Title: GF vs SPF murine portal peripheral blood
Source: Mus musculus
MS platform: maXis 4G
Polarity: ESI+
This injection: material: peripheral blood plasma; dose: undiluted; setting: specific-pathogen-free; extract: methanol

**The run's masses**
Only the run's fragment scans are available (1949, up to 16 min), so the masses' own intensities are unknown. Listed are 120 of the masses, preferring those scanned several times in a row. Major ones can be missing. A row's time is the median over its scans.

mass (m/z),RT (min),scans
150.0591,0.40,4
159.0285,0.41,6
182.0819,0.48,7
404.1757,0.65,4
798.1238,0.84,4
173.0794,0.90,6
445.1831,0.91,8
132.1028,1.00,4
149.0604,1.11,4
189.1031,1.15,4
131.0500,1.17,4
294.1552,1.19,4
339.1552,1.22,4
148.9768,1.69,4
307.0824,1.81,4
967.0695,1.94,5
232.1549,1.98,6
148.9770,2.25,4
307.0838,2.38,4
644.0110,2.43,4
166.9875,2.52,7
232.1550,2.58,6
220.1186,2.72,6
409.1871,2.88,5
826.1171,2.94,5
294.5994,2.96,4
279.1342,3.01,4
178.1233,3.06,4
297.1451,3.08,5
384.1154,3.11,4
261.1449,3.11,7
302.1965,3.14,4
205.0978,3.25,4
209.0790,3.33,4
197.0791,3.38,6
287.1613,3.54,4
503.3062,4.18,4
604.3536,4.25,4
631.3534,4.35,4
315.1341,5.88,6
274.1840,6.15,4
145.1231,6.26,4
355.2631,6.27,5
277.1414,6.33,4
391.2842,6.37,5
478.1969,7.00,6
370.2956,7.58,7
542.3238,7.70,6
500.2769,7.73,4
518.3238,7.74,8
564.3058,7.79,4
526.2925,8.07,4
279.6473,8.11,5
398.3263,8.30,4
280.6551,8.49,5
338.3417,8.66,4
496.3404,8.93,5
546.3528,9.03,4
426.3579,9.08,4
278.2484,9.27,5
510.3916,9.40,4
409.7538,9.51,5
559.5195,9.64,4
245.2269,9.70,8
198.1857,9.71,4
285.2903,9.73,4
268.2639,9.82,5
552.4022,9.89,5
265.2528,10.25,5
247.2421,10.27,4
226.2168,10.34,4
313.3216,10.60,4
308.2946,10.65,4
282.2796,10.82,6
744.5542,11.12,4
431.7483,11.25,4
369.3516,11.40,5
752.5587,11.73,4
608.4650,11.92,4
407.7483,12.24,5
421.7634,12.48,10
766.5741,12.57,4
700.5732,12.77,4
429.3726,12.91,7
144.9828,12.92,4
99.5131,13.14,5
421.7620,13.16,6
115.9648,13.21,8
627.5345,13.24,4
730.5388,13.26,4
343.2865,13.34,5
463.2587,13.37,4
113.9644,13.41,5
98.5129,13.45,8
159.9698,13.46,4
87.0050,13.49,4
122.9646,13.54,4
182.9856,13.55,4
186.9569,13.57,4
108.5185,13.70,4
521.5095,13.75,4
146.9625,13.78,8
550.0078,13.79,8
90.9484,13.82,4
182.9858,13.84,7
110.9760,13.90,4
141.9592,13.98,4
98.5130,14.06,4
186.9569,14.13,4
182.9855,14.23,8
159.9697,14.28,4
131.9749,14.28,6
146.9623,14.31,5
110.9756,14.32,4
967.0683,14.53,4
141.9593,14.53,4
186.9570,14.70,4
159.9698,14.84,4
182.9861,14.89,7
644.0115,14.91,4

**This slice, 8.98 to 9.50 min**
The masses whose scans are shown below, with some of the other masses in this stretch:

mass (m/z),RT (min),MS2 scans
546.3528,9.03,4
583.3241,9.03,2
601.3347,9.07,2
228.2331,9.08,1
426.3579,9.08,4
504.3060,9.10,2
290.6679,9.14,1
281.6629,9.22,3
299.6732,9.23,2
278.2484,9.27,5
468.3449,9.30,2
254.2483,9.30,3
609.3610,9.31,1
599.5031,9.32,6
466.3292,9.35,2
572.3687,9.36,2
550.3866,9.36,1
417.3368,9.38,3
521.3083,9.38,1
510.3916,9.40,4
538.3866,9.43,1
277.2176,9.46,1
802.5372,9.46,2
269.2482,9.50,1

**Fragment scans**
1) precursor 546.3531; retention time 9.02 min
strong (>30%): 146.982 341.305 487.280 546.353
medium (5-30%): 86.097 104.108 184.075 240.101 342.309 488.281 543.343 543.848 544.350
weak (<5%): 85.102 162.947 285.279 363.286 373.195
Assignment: Probably LPC 18:0, C26H54NO7P, as [M+Na]+.
Peak assignments: 85.102: C6H13+; 86.097: C5H12N+; 104.108: C5H14NO+; 146.982: C2H5NaO4P+; 285.279: C18H37O2+; 487.280: C23H45NaO7P+

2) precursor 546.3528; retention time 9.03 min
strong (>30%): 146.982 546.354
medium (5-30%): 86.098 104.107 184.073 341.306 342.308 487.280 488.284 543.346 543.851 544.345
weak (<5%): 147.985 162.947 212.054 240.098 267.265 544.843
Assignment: Probably LPC 18:0, C26H54NO7P, as [M+Na]+.
Peak assignments: 86.098: C5H12N+; 104.107: C5H14NO+; 146.982: C2H5NaO4P+; 341.306: C21H41O3+; 487.280: C23H45NaO7P+; 546.354: C26H54NNaO7P+ precursor

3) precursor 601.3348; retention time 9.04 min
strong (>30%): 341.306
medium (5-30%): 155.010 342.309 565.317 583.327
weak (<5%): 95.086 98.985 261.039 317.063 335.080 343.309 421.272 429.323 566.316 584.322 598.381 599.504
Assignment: Probably LPI 18:0, C27H53O12P, as [M+H]+.
Peak assignments: 155.010: C3H8O5P+; 341.306: C21H41O3+; 421.272: C21H42O6P+; 565.317: C27H50O10P+; 583.327: C27H52O11P+

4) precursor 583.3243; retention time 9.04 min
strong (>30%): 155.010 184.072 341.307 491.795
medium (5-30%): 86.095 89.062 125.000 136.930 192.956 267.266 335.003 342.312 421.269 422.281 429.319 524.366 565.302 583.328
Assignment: Elutes with scan 3, and together they fit one molecule, C27H53O12P, as [M+H]+ there and [M+H-H2O]+ here. From this scan alone: No confident formula. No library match.

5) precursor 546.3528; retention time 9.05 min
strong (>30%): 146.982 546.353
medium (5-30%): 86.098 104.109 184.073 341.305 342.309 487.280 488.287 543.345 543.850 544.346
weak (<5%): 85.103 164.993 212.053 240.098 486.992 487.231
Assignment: Probably LPC 18:0, C26H54NO7P, as [M+Na]+.

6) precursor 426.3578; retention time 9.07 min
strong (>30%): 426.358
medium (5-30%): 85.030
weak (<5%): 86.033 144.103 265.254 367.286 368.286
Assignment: Fragments are those of a acylcarnitine. Mass fits CAR 18:1, C25H47NO4, as [M+H]+.
Peak assignments: 85.030: C4H5O2+; 144.103: C7H14NO2+; 367.286: C22H39O4+; 426.358: C25H48NO4+ precursor

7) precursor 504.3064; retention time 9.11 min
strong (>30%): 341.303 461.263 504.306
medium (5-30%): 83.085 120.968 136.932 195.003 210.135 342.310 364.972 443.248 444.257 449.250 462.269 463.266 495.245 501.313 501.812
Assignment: Ion formula C23H48NNaO7P+; adduct and structure open. A better scan would help confirm this.

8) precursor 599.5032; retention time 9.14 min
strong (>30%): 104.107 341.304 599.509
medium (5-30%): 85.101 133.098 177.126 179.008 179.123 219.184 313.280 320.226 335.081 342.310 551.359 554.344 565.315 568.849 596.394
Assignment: Small ions: 104.107 C5H14NO+, 85.101 C6H13+. No confident formula. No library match.

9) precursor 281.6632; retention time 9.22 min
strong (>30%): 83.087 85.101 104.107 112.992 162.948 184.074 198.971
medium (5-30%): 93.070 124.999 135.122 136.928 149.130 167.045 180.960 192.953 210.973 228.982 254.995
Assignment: No confident formula. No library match.

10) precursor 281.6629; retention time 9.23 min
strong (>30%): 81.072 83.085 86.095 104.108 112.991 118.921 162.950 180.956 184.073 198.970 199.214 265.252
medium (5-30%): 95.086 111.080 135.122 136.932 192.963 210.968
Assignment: No confident formula. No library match.

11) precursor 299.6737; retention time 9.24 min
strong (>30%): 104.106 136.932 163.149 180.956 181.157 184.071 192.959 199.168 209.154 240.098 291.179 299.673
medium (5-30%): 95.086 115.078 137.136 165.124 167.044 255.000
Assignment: Small ions: 95.086 C7H11+. No confident formula. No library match.

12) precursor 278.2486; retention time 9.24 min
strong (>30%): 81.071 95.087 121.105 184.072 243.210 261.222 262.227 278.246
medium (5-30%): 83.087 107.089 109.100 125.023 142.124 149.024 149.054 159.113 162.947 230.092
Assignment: Small ions: 81.071 C6H9+. No confident formula. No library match.

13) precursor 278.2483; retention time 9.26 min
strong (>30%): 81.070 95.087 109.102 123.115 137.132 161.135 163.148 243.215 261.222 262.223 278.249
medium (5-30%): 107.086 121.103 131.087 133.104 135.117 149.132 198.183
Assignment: Ion formula C18H32NO+; adduct and structure open. A better scan would help confirm this.

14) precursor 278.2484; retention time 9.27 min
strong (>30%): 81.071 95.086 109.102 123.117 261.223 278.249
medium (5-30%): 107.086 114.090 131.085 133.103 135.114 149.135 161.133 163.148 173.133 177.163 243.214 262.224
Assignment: Ion formula C18H32NO+; adduct and structure open. A better scan would help confirm this.
Peak assignments: 81.071: C6H9+; 95.086: C7H11+; 107.086: C8H11+; 109.102: C8H13+; 123.117: C9H15+; 131.085: C10H11+; 161.133: C12H17+; 163.148: C12H19+; 261.223: C18H29O+; 278.249: C18H32NO+ precursor

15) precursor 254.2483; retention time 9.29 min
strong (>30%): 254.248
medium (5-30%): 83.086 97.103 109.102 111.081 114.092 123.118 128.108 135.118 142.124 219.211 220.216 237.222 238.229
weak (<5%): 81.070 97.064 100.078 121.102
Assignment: Likely formula C16H31NO ([M+H]+, ion C16H32NO+).
Peak assignments: 81.070: C6H9+; 83.086: C6H11+; 97.064: C6H9O+; 109.102: C8H13+; 111.081: C7H11O+; 114.092: C6H12NO+; 121.102: C9H13+; 123.118: C9H15+; 128.108: C7H14NO+; 135.118: C10H15+; 142.124: C8H16NO+; 219.211: C16H27+; 237.222: C16H29O+; 254.248: C16H32NO+ precursor

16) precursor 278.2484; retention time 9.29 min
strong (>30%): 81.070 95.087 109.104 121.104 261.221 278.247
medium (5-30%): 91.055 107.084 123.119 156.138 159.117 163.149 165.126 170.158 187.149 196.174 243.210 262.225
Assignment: Small ions: 163.149 C12H19+, 91.055 C7H7+, 81.070 C6H9+. No confident formula. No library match.

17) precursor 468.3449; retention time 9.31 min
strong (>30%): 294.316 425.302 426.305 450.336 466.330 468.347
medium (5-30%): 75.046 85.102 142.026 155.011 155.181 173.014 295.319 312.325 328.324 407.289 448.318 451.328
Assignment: Ion formula C23H51NO6P+; adduct and structure open. A better scan would help confirm this.

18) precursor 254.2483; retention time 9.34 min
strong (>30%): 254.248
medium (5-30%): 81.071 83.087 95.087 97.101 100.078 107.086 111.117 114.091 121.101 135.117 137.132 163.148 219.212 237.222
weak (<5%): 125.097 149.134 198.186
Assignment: Probably FA 16:1 amide, C16H31NO, as [M+H]+.
Peak assignments: 81.071: C6H9+; 97.101: C7H13+; 107.086: C8H11+; 111.117: C8H15+; 121.101: C9H13+; 125.097: C8H13O+; 135.117: C10H15+; 198.186: C12H24NO+; 219.212: C16H27+; 237.222: C16H29O+; 254.248: C16H32NO+ precursor

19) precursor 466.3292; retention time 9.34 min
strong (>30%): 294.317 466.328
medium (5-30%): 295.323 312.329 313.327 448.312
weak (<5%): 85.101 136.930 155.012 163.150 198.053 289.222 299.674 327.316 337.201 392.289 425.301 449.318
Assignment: Ranked ion formulas (unconfirmed): C23H49NO6P+ 0.49. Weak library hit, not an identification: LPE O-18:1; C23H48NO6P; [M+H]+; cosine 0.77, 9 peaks.

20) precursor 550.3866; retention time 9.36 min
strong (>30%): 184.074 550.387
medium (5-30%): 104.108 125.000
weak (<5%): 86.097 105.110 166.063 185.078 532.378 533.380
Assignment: LPC 20:1, C28H56NO7P, [M+H]+; lysophosphatidylcholine by its class-specific fragments.
Peak assignments: 86.097: C5H12N+; 104.108: C5H14NO+; 125.000: C2H6O4P+; 184.074: C5H15NO4P+; 532.378: C28H55NO6P+; 550.387: C28H57NO7P+ precursor

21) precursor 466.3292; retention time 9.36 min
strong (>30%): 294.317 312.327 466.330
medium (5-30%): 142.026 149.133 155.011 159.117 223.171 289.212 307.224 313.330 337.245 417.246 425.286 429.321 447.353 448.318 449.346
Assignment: Probably LPE O-18:1, C23H48NO6P, as [M+H]+.
Peak assignments: 149.133: C11H17+; 155.011: C3H8O5P+; 159.117: C12H15+; 223.171: C14H23O2+; 294.317: C20H40N+; 312.327: C20H42NO+; 466.330: C23H49NO6P+ precursor

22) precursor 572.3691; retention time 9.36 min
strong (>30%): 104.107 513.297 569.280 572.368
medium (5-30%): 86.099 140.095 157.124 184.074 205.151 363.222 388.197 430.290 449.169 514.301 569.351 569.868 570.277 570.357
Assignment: Comes out with scan 20, and the two masses fit one molecule, C28H56NO7P, as [M+H]+ there and [M+Na]+ here. From this scan alone: Mass differences fit C3H9N to 513.297. Small ions: 104.107 C5H14NO+. No confident formula. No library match.

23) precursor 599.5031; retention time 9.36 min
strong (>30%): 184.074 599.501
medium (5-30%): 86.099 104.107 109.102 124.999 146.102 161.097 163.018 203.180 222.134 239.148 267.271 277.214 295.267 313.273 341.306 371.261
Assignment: Small ions: 109.102 C8H13+, 104.107 C5H14NO+. No confident formula. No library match.

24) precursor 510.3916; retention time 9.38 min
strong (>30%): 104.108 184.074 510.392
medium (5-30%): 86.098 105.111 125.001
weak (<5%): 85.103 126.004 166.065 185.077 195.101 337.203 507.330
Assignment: Probably LPC O-18:0, C26H56NO6P, as [M+H]+.
Peak assignments: 86.098: C5H12N+; 104.108: C5H14NO+; 125.001: C2H6O4P+; 184.074: C5H15NO4P+; 510.392: C26H57NO6P+ precursor

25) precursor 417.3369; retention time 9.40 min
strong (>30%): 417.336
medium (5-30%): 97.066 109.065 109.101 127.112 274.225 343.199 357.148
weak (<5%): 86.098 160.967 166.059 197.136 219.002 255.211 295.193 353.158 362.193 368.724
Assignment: Small ions: 127.112 C8H15O+, 109.101 C8H13+, 109.065 C7H9O+, 97.066 C6H9O+. No confident formula. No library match.

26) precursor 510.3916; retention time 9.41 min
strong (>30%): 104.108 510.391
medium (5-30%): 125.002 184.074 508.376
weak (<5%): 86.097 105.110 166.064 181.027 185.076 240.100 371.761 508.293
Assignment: Small ions: 104.108 C5H14NO+, 86.097 C5H12N+. No confident formula. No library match.

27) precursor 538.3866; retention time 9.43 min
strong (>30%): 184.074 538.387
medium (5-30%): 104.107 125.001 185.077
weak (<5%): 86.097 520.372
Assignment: Level 3: LPC 19:0 | C27H56NO7P | [M+H]+.
Peak assignments: 86.097: C5H12N+; 104.107: C5H14NO+; 125.001: C2H6O4P+; 184.074: C5H15NO4P+; 538.387: C27H57NO7P+ precursor

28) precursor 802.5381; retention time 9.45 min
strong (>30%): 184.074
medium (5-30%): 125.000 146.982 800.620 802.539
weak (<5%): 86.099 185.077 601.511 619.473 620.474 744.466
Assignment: Best ion formula, uncertain: C44H78NNaO8P+. Likely class: Glycerophospholipids.
Peak assignments: 146.982: C2H5NaO4P+; 802.539: C44H78NNaO8P+ precursor

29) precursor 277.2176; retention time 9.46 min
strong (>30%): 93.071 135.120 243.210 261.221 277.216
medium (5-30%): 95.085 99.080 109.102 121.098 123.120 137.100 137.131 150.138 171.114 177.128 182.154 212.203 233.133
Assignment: Small ions: 109.102 C8H13+, 93.071 C7H9+. No confident formula. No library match.

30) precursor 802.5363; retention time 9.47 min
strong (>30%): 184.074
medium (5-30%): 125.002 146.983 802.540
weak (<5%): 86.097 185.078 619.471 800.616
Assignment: Best ion formula, uncertain: C44H78NNaO8P+.
Peak assignments: 86.097: C5H12N+; 146.983: C2H5NaO4P+; 802.540: C44H78NNaO8P+ precursor

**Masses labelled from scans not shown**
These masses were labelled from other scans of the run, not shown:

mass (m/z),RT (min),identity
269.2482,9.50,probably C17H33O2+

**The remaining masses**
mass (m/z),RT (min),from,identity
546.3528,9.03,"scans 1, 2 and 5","likely LPC 18:0, C26H54NO7P [M+Na]+"
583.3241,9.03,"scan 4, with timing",probably [M+H-H2O]+ of the molecule that gives 601.3347 (likely LPI 18:0)
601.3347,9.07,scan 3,"likely LPI 18:0, C27H53O12P [M+H]+"
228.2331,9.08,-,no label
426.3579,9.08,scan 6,"CAR 18:1, C25H47NO4 [M+H]+"
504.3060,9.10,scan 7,probably C23H48NNaO7P+
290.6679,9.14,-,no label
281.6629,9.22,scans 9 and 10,no label
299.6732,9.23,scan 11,no label
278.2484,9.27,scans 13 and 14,probably C18H32NO+
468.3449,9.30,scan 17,probably C23H51NO6P+
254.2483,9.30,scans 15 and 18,"likely FA 16:1 amide, C16H31NO [M+H]+"
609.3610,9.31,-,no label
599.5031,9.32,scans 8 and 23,no label
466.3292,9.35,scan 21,"likely LPE O-18:1, C23H48NO6P [M+H]+"
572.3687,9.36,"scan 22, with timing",probably [M+Na]+ of the molecule that gives 550.3866 (LPC 20:1)
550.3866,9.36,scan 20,"LPC 20:1, C28H56NO7P [M+H]+"
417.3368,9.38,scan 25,no label
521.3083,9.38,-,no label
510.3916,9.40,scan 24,"likely LPC O-18:0, C26H56NO6P [M+H]+"
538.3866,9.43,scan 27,"LPC 19:0, C27H56NO7P [M+H]+"
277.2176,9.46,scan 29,no label
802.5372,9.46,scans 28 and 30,tentatively C44H78NNaO8P+

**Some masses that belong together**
- At 9.07 min, 2 masses probably come from one molecule, likely LPI 18:0 (C27H53O12P): 601.3347 [M+H]+ and 583.3241 [M+H-H2O]+.
- At 9.36 min, 2 masses probably come from one molecule, LPC 20:1 (C28H56NO7P): 550.3866 [M+H]+ and 572.3687 [M+Na]+.